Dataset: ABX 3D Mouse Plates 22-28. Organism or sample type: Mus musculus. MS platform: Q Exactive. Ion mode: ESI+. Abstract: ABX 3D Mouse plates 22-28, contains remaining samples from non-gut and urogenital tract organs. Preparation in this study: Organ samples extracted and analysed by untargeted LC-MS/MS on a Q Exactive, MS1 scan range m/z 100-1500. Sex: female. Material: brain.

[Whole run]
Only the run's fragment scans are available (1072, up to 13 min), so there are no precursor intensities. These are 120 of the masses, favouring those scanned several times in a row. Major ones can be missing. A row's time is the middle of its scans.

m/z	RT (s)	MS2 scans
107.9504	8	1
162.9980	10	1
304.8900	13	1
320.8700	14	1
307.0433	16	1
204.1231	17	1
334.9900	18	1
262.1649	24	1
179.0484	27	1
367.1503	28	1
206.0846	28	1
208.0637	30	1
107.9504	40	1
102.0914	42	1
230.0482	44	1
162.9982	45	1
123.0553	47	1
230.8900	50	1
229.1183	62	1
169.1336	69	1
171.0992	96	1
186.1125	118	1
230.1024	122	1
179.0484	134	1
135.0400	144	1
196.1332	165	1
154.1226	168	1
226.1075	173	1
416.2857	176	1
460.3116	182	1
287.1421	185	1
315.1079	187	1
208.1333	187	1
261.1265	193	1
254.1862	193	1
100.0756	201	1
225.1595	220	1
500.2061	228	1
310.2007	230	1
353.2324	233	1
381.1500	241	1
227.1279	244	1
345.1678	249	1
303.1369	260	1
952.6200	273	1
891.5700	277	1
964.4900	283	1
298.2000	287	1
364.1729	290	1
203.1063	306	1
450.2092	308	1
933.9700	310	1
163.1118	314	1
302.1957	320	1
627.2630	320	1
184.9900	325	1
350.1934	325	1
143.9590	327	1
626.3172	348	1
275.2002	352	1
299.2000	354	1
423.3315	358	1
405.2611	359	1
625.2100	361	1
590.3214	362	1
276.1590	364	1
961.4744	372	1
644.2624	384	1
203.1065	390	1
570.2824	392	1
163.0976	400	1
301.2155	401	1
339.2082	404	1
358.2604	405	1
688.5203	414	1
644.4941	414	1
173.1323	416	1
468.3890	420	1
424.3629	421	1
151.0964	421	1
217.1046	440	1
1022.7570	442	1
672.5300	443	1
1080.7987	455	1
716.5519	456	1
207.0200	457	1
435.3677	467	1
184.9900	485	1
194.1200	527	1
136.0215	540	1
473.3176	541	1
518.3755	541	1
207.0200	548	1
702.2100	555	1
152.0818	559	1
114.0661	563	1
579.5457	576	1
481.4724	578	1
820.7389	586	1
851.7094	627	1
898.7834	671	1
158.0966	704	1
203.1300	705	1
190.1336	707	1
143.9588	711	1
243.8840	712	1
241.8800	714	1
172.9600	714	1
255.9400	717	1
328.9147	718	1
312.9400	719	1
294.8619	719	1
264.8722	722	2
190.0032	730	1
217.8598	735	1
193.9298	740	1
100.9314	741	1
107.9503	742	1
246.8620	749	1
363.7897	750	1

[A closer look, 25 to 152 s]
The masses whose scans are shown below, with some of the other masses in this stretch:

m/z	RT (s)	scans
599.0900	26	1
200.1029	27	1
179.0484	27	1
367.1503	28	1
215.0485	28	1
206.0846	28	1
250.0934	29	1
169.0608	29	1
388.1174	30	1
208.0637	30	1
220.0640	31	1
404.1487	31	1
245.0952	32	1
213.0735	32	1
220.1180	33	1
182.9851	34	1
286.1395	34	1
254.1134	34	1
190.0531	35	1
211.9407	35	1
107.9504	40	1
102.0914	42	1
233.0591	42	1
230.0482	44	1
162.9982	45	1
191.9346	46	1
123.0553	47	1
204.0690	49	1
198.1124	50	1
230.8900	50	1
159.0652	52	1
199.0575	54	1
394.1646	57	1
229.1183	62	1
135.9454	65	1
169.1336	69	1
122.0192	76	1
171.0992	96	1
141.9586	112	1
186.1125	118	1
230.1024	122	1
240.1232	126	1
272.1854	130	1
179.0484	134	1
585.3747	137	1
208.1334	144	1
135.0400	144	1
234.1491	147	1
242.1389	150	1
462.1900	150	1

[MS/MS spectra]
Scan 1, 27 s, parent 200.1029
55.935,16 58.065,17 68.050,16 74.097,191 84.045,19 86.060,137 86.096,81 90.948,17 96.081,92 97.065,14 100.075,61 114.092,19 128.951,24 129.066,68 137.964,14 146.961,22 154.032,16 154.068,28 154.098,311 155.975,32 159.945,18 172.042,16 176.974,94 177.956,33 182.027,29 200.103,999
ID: Tentative composition C8H14N3O3+. May be an in-source fragment. Estimated probability 0.90.
Peak assignments:
  58.065 = C3H8N+
  68.050 = C4H6N+
  74.097 = C4H12N+
  84.045 = C4H6NO+
  86.060 = C4H8NO+
  86.096 = C5H12N+
  96.081 = C6H10N+
  97.065 = C6H9O+
  100.075 = C5H10NO+
  114.092 = C6H12NO+
  129.066 = C5H9N2O2+
  154.098 = C7H12N3O+
  200.103 = C8H14N3O3+ (precursor)

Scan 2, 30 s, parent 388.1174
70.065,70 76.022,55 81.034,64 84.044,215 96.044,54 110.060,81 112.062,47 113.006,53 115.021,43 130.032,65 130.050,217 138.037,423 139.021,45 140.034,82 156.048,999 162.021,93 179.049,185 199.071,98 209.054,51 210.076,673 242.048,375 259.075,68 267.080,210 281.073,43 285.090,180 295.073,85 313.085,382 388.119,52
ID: C15H22N3O7S+; most likely C15H21N3O7S as [M+H]+. No structure assigned. Estimated probability 0.91. Likely class: Carboxylic acids and derivatives.
Peak assignments:
  70.065 = C4H8N+
  76.022 = C2H6NS+
  81.034 = C5H5O+
  84.044 = C4H6NO+
  96.044 = C5H6NO+
  110.060 = C6H8NO+
  113.006 = C5H5OS+
  115.021 = C5H7OS+
  130.032 = C5H8NOS+
  130.050 = C5H8NO3+
  138.037 = C7H8NS+
  139.021 = C7H7OS+
  140.034 = C6H6NO3+
  156.048 = C7H10NOS+
  162.021 = C5H8NO3S+
  199.071 = C8H11N2O4+
  210.076 = C10H12NO4+
  242.048 = C10H12NO4S+
  259.075 = C10H15N2O4S+
  267.080 = C12H15N2O3S+
  285.090 = C12H17N2O4S+
  313.085 = C13H17N2O5S+
  388.119 = C15H22N3O7S+ (precursor)

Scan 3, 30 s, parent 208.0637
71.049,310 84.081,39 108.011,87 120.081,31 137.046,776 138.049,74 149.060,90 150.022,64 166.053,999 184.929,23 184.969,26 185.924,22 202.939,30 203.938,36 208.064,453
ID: Composition C7H14NO4S+; not identified further. Another ion of the same compound would help confirm this. Estimated probability 0.94.
Peak assignments:
  71.049 = C4H7O+
  108.011 = C2H6NO2S+
  150.022 = C4H8NO3S+
  166.053 = C5H12NO3S+
  208.064 = C7H14NO4S+ (precursor)

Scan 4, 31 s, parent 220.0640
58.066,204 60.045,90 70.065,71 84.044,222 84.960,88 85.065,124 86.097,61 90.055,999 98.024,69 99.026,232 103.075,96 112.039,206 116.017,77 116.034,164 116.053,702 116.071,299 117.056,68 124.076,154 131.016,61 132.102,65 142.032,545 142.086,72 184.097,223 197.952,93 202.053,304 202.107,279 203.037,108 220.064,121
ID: Tentative composition C8H14NO4S+. Estimated probability 0.64.
Peak assignments:
  58.066 = C3H8N+
  60.045 = C2H6NO+
  70.065 = C4H8N+
  84.044 = C4H6NO+
  85.065 = C5H9O+
  86.097 = C5H12N+
  90.055 = C3H8NO2+
  98.024 = C4H4NO2+
  99.026 = C5H7S+
  103.075 = C5H11O2+
  112.039 = C5H6NO2+
  116.017 = C4H6NOS+
  116.034 = C4H6NO3+
  116.053 = C5H10NS+
  116.071 = C5H10NO2+
  124.076 = C7H10NO+
  131.016 = C5H7O2S+
  132.102 = C6H14NO2+
  142.032 = C6H8NOS+
  142.086 = C7H12NO2+
  202.053 = C8H12NO3S+
  203.037 = C8H11O4S+
  220.064 = C8H14NO4S+ (precursor)

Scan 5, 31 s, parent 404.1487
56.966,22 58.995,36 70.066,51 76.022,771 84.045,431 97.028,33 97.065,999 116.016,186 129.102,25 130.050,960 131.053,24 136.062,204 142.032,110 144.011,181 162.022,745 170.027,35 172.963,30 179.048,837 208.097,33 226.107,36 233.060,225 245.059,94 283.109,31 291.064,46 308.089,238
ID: C16H26N3O7S+; most likely C16H25N3O7S as [M+H]+. No structure assigned. Estimated probability 0.93. Likely class: Carboxylic acids and derivatives.
Peak assignments:
  70.066 = C4H8N+
  76.022 = C2H6NS+
  84.045 = C4H6NO+
  97.065 = C6H9O+
  116.016 = C4H6NOS+
  130.050 = C5H8NO3+
  142.032 = C6H8NOS+
  144.011 = C5H6NO2S+
  162.022 = C5H8NO3S+
  233.060 = C8H13N2O4S+
  245.059 = C9H13N2O4S+
  291.064 = C10H15N2O6S+

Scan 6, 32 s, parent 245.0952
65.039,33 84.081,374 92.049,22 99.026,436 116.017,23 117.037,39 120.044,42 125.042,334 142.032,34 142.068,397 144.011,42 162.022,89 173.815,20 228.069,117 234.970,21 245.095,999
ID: C10H17N2O3S+; most likely C10H16N2O3S as [M+H]+. No structure assigned. Estimated probability 0.88. Likely class: Carboxylic acids and derivatives.
Peak assignments:
  65.039 = C5H5+
  84.081 = C5H10N+
  92.049 = C6H6N+
  99.026 = C5H7S+
  116.017 = C4H6NOS+
  117.037 = C5H9OS+
  120.044 = C7H6NO+
  125.042 = C7H9S+
  142.032 = C6H8NOS+
  142.068 = C7H12NS+
  144.011 = C5H6NO2S+
  162.022 = C5H8NO3S+
  228.069 = C10H14NO3S+
  245.095 = C10H17N2O3S+ (precursor)

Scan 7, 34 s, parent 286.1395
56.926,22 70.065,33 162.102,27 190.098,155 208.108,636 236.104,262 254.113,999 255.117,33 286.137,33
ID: Composition C12H20N3O5+; not identified further. Estimated probability 0.99.
Peak assignments:
  190.098 = C10H12N3O+
  208.108 = C10H14N3O2+
  236.104 = C11H14N3O3+
  254.113 = C11H16N3O4+
  286.137 = C12H20N3O5+ (precursor)

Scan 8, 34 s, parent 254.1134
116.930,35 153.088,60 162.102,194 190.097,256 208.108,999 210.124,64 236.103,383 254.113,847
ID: Composition C11H16N3O4+; not identified further. Estimated probability 1.00. Likely class: Carboxylic acids and derivatives.
Peak assignments:
  162.102 = C9H12N3+
  190.097 = C10H12N3O+
  208.108 = C10H14N3O2+
  210.124 = C10H16N3O2+
  236.103 = C11H14N3O3+
  254.113 = C11H16N3O4+ (precursor)

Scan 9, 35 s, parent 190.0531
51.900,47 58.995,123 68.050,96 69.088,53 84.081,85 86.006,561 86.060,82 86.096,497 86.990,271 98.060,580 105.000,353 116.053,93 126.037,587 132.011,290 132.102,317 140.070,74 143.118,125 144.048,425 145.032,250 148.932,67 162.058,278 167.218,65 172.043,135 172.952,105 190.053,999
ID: Composition C7H12NO3S+; not identified further. Estimated probability 0.99. Likely class: Carboxylic acids and derivatives.
Candidates for C7H11NO3S [M+H]+, with the chance of each:
  2-(2-oxopropyl)-1,3-thiazolidine-4-carboxylic acid, CC(=O)CC1NC(C(=O)O)CS1 (0.16)
  2-propanoyl-1,3-thiazolidine-4-carboxylic acid, CCC(=O)C1NC(C(=O)O)CS1 (0.06)
  not listed (0.78)
Peak assignments:
  58.995 = C2H3S+
  68.050 = C4H6N+
  84.081 = C5H10N+
  86.006 = C3H4NS+
  86.060 = C4H8NO+
  86.096 = C5H12N+
  86.990 = C3H3OS+
  98.060 = C5H8NO+
  105.000 = C3H5O2S+
  116.053 = C5H10NS+
  126.037 = C6H8NS+
  132.011 = C4H6NO2S+
  140.070 = C7H10NO2+
  144.048 = C6H10NOS+
  145.032 = C6H9O2S+
  162.058 = C6H12NO2S+
  172.043 = C7H10NO2S+
  190.053 = C7H12NO3S+ (precursor)

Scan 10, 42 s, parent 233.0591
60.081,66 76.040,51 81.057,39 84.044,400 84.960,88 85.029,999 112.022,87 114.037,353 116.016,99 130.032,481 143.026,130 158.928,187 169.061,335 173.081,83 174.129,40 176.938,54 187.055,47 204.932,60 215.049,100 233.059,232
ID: Tentative composition C8H13N2O4S+. A better scan would help confirm this. Estimated probability 0.76.
Peak assignments:
  60.081 = C3H10N+
  76.040 = C2H6NO2+
  84.044 = C4H6NO+
  85.029 = C4H5O2+
  112.022 = C5H6NS+
  114.037 = C5H8NS+
  116.016 = C4H6NOS+
  130.032 = C5H8NOS+
  169.061 = C7H9N2O3+
  173.081 = C8H13O4+
  215.049 = C8H11N2O3S+
  233.059 = C8H13N2O4S+ (precursor)

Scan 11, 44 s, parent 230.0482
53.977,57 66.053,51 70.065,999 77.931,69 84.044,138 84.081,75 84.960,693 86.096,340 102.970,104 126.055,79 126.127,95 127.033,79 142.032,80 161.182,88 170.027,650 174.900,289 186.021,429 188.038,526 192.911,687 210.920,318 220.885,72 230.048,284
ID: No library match. No confident formula. Precursor loses C2H2O to 188.038, C2H4O2 to 170.027. By mass alone: 126.055 C6H8NO2+, 84.081 C5H10N+, 84.044 C4H6NO+, 70.065 C4H8N+. Commonly read as 70.065 (proline immonium), though other structures fit.

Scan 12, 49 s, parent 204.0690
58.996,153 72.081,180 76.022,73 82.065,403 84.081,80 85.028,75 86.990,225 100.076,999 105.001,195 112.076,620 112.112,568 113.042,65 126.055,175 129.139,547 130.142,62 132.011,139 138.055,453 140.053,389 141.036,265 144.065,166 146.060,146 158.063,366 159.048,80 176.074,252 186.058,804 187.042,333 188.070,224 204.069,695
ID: Tentative composition C8H14NO3S+. Estimated probability 0.60.
Peak assignments:
  58.996 = C2H3S+
  72.081 = C4H10N+
  76.022 = C2H6NS+
  82.065 = C5H8N+
  84.081 = C5H10N+
  85.028 = C4H5O2+
  86.990 = C3H3OS+
  100.076 = C5H10NO+
  105.001 = C3H5O2S+
  112.076 = C6H10NO+
  112.112 = C7H14N+
  113.042 = C6H9S+
  126.055 = C6H8NO2+
  132.011 = C4H6NO2S+
  138.055 = C7H8NO2+
  140.053 = C7H10NS+
  141.036 = C7H9OS+
  144.065 = C6H10NO3+
  158.063 = C7H12NOS+
  159.048 = C7H11O2S+
  176.074 = C7H14NO2S+
  186.058 = C8H12NO2S+
  187.042 = C8H11O3S+
  204.069 = C8H14NO3S+ (precursor)

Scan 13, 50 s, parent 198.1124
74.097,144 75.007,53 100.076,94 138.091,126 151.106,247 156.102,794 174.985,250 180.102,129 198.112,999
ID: Composition C10H16NO3+; not identified further. Estimated probability 1.00.
Peak assignments:
  74.097 = C4H12N+
  100.076 = C5H10NO+
  138.091 = C8H12NO+
  156.102 = C8H14NO2+
  180.102 = C10H14NO2+
  198.112 = C10H16NO3+ (precursor)

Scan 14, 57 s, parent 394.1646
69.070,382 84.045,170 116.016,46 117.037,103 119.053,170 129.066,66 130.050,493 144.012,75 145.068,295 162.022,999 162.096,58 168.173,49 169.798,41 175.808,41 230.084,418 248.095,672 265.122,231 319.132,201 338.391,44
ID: C15H28N3O7S+; most likely C15H27N3O7S as [M+H]+. No structure assigned. Estimated probability 0.98. Likely class: Carboxylic acids and derivatives.
Candidates for C15H27N3O7S [M+H]+, with the chance of each:
  NC(CCC(=O)NC(CSCCCCCO)C(=O)NCC(=O)O)C(=O)O (0.28)
  CCCC(O)CSCC(NC(=O)CCC(N)C(=O)O)C(=O)NCC(=O)O (0.06)
  CC(C)(CCO)SCC(NC(=O)CCC(N)C(=O)O)C(=O)NCC(=O)O (0.04)
  not listed (0.62)
Peak assignments:
  69.070 = C5H9+
  84.045 = C4H6NO+
  116.016 = C4H6NOS+
  117.037 = C5H9OS+
  119.053 = C5H11OS+
  129.066 = C5H9N2O2+
  130.050 = C5H8NO3+
  144.012 = C5H6NO2S+
  145.068 = C7H13OS+
  162.022 = C5H8NO3S+
  162.096 = C7H16NOS+
  230.084 = C10H16NO3S+
  248.095 = C10H18NO4S+
  265.122 = C10H21N2O4S+
  319.132 = C13H23N2O5S+

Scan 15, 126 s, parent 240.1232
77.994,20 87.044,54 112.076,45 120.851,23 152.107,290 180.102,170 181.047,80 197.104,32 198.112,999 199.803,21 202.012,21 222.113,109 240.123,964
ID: C12H18NO4+; most likely C12H17NO4 as [M+H]+. No structure assigned. Estimated probability 0.82.
Peak assignments:
  87.044 = C4H7O2+
  112.076 = C6H10NO+
  152.107 = C9H14NO+
  180.102 = C10H14NO2+
  198.112 = C10H16NO3+
  222.113 = C12H16NO3+
  240.123 = C12H18NO4+ (precursor)

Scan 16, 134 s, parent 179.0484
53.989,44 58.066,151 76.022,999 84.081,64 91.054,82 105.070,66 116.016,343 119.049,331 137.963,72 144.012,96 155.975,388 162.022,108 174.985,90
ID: Tentatively Cys-gly, NC(CS)C(=O)NCC(=O)O or a related isomer (C5H10N2O3S, [M+H]+). Estimated probability 0.52. Likely class: Carboxylic acids and derivatives.
Peak assignments:
  58.066 = C3H8N+
  76.022 = C2H6NS+
  84.081 = C5H10N+
  116.016 = C4H6NOS+
  144.012 = C5H6NO2S+
  162.022 = C5H8NO3S+

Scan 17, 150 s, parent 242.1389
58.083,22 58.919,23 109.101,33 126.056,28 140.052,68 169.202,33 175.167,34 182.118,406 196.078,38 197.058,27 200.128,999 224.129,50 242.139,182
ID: C12H20NO4+; most likely C12H19NO4 as [M+H]+. No structure assigned. Estimated probability 0.90.
Candidates for C12H19NO4 [M+H]+, with the chance of each:
  CC(=O)OCC1OC2OC(C)=NC2C(C)C1C (0.05)
  CC(=O)N1CCCC2CCC(C(=O)O)C(O)C21 (0.04)
  2-(1-acetylpiperidin-4-yl)oxolane-3-carboxylic acid, CC(=O)N1CCC(C2OCCC2C(=O)O)CC1 (0.03)
  not listed (0.88)
Peak assignments:
  182.118 = C10H16NO2+
  200.128 = C10H18NO3+
  224.129 = C12H18NO3+
  242.139 = C12H20NO4+ (precursor)

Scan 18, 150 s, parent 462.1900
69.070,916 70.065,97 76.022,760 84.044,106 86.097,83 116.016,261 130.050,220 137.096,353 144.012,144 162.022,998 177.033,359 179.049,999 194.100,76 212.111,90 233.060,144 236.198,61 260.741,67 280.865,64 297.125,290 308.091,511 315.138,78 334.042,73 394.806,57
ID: C19H32N3O8S+; most likely C19H31N3O8S as [M+H]+. No structure assigned. Estimated probability 0.93. Likely class: Carboxylic acids and derivatives.
Peak assignments:
  69.070 = C5H9+
  70.065 = C4H8N+
  76.022 = C2H6NS+
  84.044 = C4H6NO+
  86.097 = C5H12N+
  116.016 = C4H6NOS+
  130.050 = C5H8NO3+
  137.096 = C9H13O+
  144.012 = C5H6NO2S+
  162.022 = C5H8NO3S+
  194.100 = C11H16NS+
  212.111 = C11H18NOS+
  236.198 = C10H26N3O3+
  308.091 = C10H18N3O6S+
  315.138 = C14H23N2O4S+

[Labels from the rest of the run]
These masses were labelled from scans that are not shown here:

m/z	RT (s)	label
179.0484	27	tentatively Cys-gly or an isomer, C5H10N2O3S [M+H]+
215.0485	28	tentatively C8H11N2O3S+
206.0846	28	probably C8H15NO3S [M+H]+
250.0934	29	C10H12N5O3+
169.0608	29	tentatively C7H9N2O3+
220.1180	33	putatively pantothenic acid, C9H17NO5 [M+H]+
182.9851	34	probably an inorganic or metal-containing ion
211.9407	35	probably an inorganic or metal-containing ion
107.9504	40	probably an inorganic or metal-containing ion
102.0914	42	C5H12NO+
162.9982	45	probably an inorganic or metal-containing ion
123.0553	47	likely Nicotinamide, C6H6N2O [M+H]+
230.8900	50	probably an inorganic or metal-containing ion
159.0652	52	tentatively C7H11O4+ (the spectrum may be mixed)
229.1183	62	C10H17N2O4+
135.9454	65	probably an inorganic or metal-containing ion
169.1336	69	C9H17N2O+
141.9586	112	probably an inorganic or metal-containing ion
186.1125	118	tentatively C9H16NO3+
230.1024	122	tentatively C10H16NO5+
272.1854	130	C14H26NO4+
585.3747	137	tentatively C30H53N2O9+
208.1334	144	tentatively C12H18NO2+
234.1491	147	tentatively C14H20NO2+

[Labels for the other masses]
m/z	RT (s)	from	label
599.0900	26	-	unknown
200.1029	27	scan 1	tentatively C8H14N3O3+
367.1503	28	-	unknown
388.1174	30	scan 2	probably C15H21N3O7S [M+H]+
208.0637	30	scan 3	probably C7H14NO4S+
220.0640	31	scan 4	tentatively C8H14NO4S+
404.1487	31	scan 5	probably C16H25N3O7S [M+H]+
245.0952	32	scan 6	probably C10H16N2O3S [M+H]+
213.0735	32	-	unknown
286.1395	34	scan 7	C12H20N3O5+
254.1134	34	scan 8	C11H16N3O4+
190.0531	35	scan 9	C7H12NO3S+
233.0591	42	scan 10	tentatively C8H13N2O4S+
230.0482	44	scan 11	unknown
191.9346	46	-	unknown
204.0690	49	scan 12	tentatively C8H14NO3S+
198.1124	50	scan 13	C10H16NO3+
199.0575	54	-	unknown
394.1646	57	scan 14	probably C15H27N3O7S [M+H]+
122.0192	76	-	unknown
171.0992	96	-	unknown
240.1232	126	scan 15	probably C12H17NO4 [M+H]+
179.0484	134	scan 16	tentatively Cys-gly or an isomer, C5H10N2O3S [M+H]+
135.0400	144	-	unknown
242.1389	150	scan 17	probably C12H19NO4 [M+H]+
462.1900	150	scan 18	probably C19H31N3O8S [M+H]+